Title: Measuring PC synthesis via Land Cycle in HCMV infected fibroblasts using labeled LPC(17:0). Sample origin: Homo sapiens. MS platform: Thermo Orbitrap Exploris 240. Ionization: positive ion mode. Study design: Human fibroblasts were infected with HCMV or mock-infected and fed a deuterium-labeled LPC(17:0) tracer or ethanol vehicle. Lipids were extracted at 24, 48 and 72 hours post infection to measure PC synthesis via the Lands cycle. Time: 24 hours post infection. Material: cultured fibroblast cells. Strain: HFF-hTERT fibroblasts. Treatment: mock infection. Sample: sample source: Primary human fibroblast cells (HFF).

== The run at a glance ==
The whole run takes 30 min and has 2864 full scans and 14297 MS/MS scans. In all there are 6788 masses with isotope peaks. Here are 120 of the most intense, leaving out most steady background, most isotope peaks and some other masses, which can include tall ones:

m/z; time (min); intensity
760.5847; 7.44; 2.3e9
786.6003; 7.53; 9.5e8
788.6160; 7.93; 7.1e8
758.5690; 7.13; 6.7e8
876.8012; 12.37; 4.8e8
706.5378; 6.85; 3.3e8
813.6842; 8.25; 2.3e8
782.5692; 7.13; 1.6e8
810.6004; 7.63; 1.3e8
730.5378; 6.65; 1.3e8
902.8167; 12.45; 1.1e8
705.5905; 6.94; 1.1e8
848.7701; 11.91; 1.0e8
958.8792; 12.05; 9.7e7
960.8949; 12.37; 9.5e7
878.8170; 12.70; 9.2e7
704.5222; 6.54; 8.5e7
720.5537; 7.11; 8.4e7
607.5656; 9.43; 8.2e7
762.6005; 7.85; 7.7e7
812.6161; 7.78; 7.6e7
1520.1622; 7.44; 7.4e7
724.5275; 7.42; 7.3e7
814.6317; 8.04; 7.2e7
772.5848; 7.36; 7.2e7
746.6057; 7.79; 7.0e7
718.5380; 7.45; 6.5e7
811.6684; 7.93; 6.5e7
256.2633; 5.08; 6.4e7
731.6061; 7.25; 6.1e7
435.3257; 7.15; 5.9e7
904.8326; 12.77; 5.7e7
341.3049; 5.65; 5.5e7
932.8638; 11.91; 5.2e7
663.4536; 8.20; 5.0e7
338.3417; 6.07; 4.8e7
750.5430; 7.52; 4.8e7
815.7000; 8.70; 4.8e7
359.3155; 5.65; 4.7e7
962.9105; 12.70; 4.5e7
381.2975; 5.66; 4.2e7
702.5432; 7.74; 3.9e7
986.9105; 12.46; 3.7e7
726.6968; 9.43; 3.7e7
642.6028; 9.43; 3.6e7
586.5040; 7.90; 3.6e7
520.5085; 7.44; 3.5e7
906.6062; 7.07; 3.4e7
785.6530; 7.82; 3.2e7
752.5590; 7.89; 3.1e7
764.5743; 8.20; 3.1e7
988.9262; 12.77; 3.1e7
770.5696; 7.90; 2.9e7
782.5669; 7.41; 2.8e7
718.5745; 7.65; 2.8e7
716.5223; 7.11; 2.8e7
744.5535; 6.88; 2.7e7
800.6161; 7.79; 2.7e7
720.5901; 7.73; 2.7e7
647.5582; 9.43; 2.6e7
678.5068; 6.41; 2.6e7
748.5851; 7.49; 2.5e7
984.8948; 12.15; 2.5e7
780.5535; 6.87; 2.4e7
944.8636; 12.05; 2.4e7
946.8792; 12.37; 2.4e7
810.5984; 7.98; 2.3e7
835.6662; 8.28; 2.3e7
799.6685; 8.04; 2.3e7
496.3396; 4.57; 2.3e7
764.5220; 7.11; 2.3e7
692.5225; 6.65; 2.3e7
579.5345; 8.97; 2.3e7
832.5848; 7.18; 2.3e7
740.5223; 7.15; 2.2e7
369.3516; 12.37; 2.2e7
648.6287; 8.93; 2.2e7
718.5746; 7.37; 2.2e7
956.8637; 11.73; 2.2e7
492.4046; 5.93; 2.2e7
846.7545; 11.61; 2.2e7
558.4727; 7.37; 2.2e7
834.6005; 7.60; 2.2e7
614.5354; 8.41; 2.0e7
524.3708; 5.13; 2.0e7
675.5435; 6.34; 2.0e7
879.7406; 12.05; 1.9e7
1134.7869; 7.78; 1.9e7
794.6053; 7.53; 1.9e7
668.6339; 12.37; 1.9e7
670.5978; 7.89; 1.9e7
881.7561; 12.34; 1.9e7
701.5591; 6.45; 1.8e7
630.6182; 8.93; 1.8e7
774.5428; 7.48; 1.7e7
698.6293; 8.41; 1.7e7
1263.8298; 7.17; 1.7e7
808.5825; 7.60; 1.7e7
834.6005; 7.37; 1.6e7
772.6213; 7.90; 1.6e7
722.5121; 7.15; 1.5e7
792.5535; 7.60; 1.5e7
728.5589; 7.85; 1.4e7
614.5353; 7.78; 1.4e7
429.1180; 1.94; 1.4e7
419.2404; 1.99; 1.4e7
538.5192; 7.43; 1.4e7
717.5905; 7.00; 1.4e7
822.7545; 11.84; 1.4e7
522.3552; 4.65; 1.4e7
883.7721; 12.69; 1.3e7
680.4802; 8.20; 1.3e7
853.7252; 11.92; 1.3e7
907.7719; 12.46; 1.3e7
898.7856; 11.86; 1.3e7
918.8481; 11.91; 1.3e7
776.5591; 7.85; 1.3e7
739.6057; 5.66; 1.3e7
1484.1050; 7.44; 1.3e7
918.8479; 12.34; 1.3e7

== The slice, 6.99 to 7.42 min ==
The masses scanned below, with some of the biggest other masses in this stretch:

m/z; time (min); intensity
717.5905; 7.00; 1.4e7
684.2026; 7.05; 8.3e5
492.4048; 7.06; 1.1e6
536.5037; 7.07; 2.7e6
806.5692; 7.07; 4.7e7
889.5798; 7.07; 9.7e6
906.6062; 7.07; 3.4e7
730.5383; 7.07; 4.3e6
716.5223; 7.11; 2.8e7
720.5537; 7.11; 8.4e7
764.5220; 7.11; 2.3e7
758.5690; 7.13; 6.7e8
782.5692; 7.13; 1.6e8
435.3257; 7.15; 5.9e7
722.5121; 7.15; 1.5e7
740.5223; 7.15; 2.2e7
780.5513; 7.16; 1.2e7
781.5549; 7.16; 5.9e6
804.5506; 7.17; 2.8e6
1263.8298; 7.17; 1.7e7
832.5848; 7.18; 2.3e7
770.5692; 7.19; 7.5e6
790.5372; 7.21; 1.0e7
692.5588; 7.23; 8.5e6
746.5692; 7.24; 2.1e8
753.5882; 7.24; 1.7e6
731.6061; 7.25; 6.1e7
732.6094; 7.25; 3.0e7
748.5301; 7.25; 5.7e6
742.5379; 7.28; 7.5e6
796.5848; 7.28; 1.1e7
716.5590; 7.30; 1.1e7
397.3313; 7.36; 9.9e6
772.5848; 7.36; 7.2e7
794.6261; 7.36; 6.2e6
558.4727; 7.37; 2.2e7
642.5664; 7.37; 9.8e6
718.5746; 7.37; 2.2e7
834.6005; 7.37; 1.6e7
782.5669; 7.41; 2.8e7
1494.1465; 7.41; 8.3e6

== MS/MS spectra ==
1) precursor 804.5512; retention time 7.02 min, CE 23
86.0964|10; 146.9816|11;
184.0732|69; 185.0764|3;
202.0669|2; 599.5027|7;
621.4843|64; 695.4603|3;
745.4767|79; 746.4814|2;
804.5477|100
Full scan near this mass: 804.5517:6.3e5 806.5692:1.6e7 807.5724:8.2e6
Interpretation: Likely formula C44H80NO8P ([M+Na]+, ion C44H80NNaO8P+). Estimated probability 0.71.
Assigned peaks:
- 804.5477 = C44H80NNaO8P+ precursor
- 745.4767 = C41H71NaO8P+ loss of C3H9N
- 599.5027 = C39H67O4+
- 146.9816 = C2H5NaO4P+
- 86.0964 = C5H12N+

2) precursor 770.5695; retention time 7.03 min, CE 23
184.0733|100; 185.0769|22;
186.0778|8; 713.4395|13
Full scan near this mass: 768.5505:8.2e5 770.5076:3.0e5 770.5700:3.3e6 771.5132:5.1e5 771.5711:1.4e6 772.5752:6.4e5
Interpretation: Ion formula probably C43H81NO8P+. Estimated probability 0.83. Class: Glycerophospholipids. A better scan would help confirm this.
Assigned peaks:
- 184.0733 = C5H15NO4P+

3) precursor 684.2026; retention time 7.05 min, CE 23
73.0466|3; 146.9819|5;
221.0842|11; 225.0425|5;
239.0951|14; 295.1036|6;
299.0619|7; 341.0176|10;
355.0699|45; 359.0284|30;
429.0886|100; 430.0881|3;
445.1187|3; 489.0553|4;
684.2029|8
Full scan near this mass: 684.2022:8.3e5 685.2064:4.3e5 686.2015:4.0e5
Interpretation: Likely siloxane background ion. Estimated probability 0.95.

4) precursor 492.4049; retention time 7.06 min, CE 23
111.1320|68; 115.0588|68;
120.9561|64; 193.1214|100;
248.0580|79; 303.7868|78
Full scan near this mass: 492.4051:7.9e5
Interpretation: Ion formula probably C30H54NO4+. Much of the strong signal is not assigned to this ion.

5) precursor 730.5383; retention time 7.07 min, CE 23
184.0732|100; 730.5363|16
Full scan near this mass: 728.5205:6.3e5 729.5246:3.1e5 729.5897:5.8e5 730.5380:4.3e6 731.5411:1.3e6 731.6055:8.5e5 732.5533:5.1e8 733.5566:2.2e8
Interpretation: Likely formula C40H76NO8P ([M+H]+, ion C40H77NO8P+). Estimated probability 0.88. Class: Glycerophospholipids.
Assigned peaks:
- 730.5363 = C40H77NO8P+ precursor
- 184.0732 = C5H15NO4P+

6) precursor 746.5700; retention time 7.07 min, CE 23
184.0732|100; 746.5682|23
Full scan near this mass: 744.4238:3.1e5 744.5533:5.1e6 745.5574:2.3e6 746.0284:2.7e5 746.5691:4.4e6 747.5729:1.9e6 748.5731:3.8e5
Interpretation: Likely formula C41H80NO8P ([M+H]+, ion C41H81NO8P+). Estimated probability 0.87.
Assigned peaks:
- 746.5682 = C41H81NO8P+ precursor
- 184.0732 = C5H15NO4P+

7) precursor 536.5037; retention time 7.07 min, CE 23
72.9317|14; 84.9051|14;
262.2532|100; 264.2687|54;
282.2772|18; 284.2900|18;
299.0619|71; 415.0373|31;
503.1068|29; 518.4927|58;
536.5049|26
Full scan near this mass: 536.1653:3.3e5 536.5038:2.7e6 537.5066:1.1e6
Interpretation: Likely formula C34H65NO3 ([M+H]+, ion C34H66NO3+). Estimated probability 0.96.
Assigned peaks:
- 536.5049 = C34H66NO3+ precursor
- 518.4927 = C34H64NO2+ loss of H2O
- 264.2687 = C18H34N+
- 262.2532 = C18H32N+

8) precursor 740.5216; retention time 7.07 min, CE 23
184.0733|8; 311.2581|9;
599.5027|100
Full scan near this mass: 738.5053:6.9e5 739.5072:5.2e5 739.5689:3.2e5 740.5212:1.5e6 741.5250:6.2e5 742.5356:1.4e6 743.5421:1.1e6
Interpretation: The ion is C41H75NO8P+. Estimated probability 1.00. Class: Glycerophospholipids.
Assigned peaks:
- 599.5027 = C39H67O4+
- 311.2581 = C19H35O3+
- 184.0733 = C5H15NO4P+

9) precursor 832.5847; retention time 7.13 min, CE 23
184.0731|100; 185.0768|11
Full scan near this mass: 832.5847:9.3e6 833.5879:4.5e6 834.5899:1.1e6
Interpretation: Likely formula C48H82NO8P ([M+H]+, ion C48H83NO8P+). Estimated probability 0.98.
Assigned peaks:
- 184.0731 = C5H15NO4P+

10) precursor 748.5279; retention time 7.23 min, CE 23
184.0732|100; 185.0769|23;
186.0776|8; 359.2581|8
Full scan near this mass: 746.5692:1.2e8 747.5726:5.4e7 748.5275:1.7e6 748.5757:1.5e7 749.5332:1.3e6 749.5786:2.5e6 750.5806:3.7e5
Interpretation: The ion is C43H75NO7P+. Estimated probability 0.96.
Assigned peaks:
- 359.2581 = C23H35O3+
- 184.0732 = C5H15NO4P+

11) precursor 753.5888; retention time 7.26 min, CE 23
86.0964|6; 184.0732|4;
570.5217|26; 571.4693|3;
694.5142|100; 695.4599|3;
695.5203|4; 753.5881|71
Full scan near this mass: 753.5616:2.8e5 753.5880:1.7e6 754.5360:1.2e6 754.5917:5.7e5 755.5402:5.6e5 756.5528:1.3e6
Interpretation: Likely formula C41H83N2O6P ([M+Na]+, ion C41H83N2NaO6P+). Estimated probability 0.97.
Assigned peaks:
- 753.5881 = C41H83N2NaO6P+ precursor
- 694.5142 = C38H74NNaO6P+ loss of C3H9N
- 570.5217 = C36H69NNaO2+
- 86.0964 = C5H12N+

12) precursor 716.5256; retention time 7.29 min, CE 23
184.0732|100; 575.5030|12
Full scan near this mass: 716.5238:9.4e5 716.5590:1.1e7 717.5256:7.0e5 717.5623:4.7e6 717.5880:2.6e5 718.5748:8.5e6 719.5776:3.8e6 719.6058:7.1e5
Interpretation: The ion is C39H75NO8P+. Estimated probability 0.98. Class: Glycerophospholipids.
Assigned peaks:
- 575.5030 = C37H67O4+
- 184.0732 = C5H15NO4P+

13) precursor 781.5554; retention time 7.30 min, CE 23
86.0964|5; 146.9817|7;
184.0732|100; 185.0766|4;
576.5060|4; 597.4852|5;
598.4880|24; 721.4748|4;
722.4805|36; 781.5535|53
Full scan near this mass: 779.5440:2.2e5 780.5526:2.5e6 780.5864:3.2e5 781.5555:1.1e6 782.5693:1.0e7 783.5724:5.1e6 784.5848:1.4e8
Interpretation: The ion is C42H80NNaO8P+. What was isolated is the M+1 isotope of that ion. Estimated probability 0.97.

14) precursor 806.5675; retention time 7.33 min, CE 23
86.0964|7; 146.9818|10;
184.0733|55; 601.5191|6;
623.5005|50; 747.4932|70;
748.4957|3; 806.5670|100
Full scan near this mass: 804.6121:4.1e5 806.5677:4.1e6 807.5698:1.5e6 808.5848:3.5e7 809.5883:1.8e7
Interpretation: Likely the lipid PC 36:3 (C44H82NO8P, [M+Na]+). Estimated probability 0.84.
Assigned peaks:
- 806.5670 = C44H82NNaO8P+ precursor
- 747.4932 = C41H73NaO8P+ loss of C3H9N
- 601.5191 = C39H69O4+
- 146.9818 = C2H5NaO4P+
- 86.0964 = C5H12N+

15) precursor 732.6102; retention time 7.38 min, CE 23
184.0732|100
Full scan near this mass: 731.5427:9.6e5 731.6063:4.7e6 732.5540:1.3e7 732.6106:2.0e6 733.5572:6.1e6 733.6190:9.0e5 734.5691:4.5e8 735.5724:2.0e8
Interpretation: The ion is C41H84N2O6P+. Estimated probability 0.98. Class: Sphingolipids. What was isolated is the M+1 isotope of that ion. The spectrum may be mixed.

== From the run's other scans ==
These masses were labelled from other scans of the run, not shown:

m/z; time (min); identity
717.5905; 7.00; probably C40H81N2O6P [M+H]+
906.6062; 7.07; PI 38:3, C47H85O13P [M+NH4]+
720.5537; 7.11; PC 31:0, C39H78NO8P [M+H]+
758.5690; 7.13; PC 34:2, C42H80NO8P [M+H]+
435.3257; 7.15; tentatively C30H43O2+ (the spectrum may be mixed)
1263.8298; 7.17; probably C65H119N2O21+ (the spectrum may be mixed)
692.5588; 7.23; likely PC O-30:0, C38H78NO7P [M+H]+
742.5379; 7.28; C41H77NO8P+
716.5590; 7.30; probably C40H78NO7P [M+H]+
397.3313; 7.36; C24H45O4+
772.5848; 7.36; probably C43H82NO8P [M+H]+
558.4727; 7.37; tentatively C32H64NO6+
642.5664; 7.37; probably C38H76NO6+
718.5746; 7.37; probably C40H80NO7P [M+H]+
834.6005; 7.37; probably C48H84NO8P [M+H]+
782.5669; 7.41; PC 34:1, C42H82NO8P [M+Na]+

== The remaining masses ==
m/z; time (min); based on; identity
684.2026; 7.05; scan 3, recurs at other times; probably a siloxane background ion (perhaps background, or a peak's tail)
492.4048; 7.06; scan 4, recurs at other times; tentatively C30H54NO4+ (the spectrum may be mixed) (perhaps background, or a peak's tail)
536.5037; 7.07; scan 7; probably C34H65NO3 [M+H]+
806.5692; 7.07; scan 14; likely PC 36:3, C44H82NO8P [M+Na]+
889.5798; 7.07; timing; probably [M+H]+ of the molecule that gives 906.6062 (PI 38:3)
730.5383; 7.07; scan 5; probably C40H76NO8P [M+H]+
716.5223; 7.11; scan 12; C39H75NO8P+
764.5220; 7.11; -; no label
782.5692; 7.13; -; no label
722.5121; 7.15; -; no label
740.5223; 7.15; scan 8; C41H75NO8P+
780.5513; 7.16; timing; probably [M+Na]+ of the molecule that gives 758.5690 (PC 34:2)
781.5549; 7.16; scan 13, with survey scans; probably an isotope peak of 780.5513
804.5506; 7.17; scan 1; probably C44H80NO8P [M+Na]+
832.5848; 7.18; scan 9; probably C48H82NO8P [M+H]+
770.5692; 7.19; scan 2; tentatively C43H81NO8P+
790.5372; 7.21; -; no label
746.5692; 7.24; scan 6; probably C41H80NO8P [M+H]+
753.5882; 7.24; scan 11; probably C41H83N2O6P [M+Na]+
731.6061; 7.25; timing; probably [M+H]+ of the molecule that gives 753.5882 (C41H83N2O6P)
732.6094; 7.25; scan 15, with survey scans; probably an isotope peak of 731.6061
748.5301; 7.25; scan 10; C43H75NO7P+
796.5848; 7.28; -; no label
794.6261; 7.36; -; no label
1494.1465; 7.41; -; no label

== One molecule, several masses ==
- At 7.07 min, 2 masses probably come from one molecule, PI 38:3 (C47H85O13P): 906.6062 [M+NH4]+ and 889.5798 [M+H]+.
- At 7.13 min, 2 masses probably come from one molecule, PC 34:2 (C42H80NO8P): 758.5690 [M+H]+ and 780.5513 [M+Na]+.
- At 7.24 min, 2 masses probably come from one molecule, C41H83N2O6P: 753.5882 [M+Na]+ and 731.6061 [M+H]+.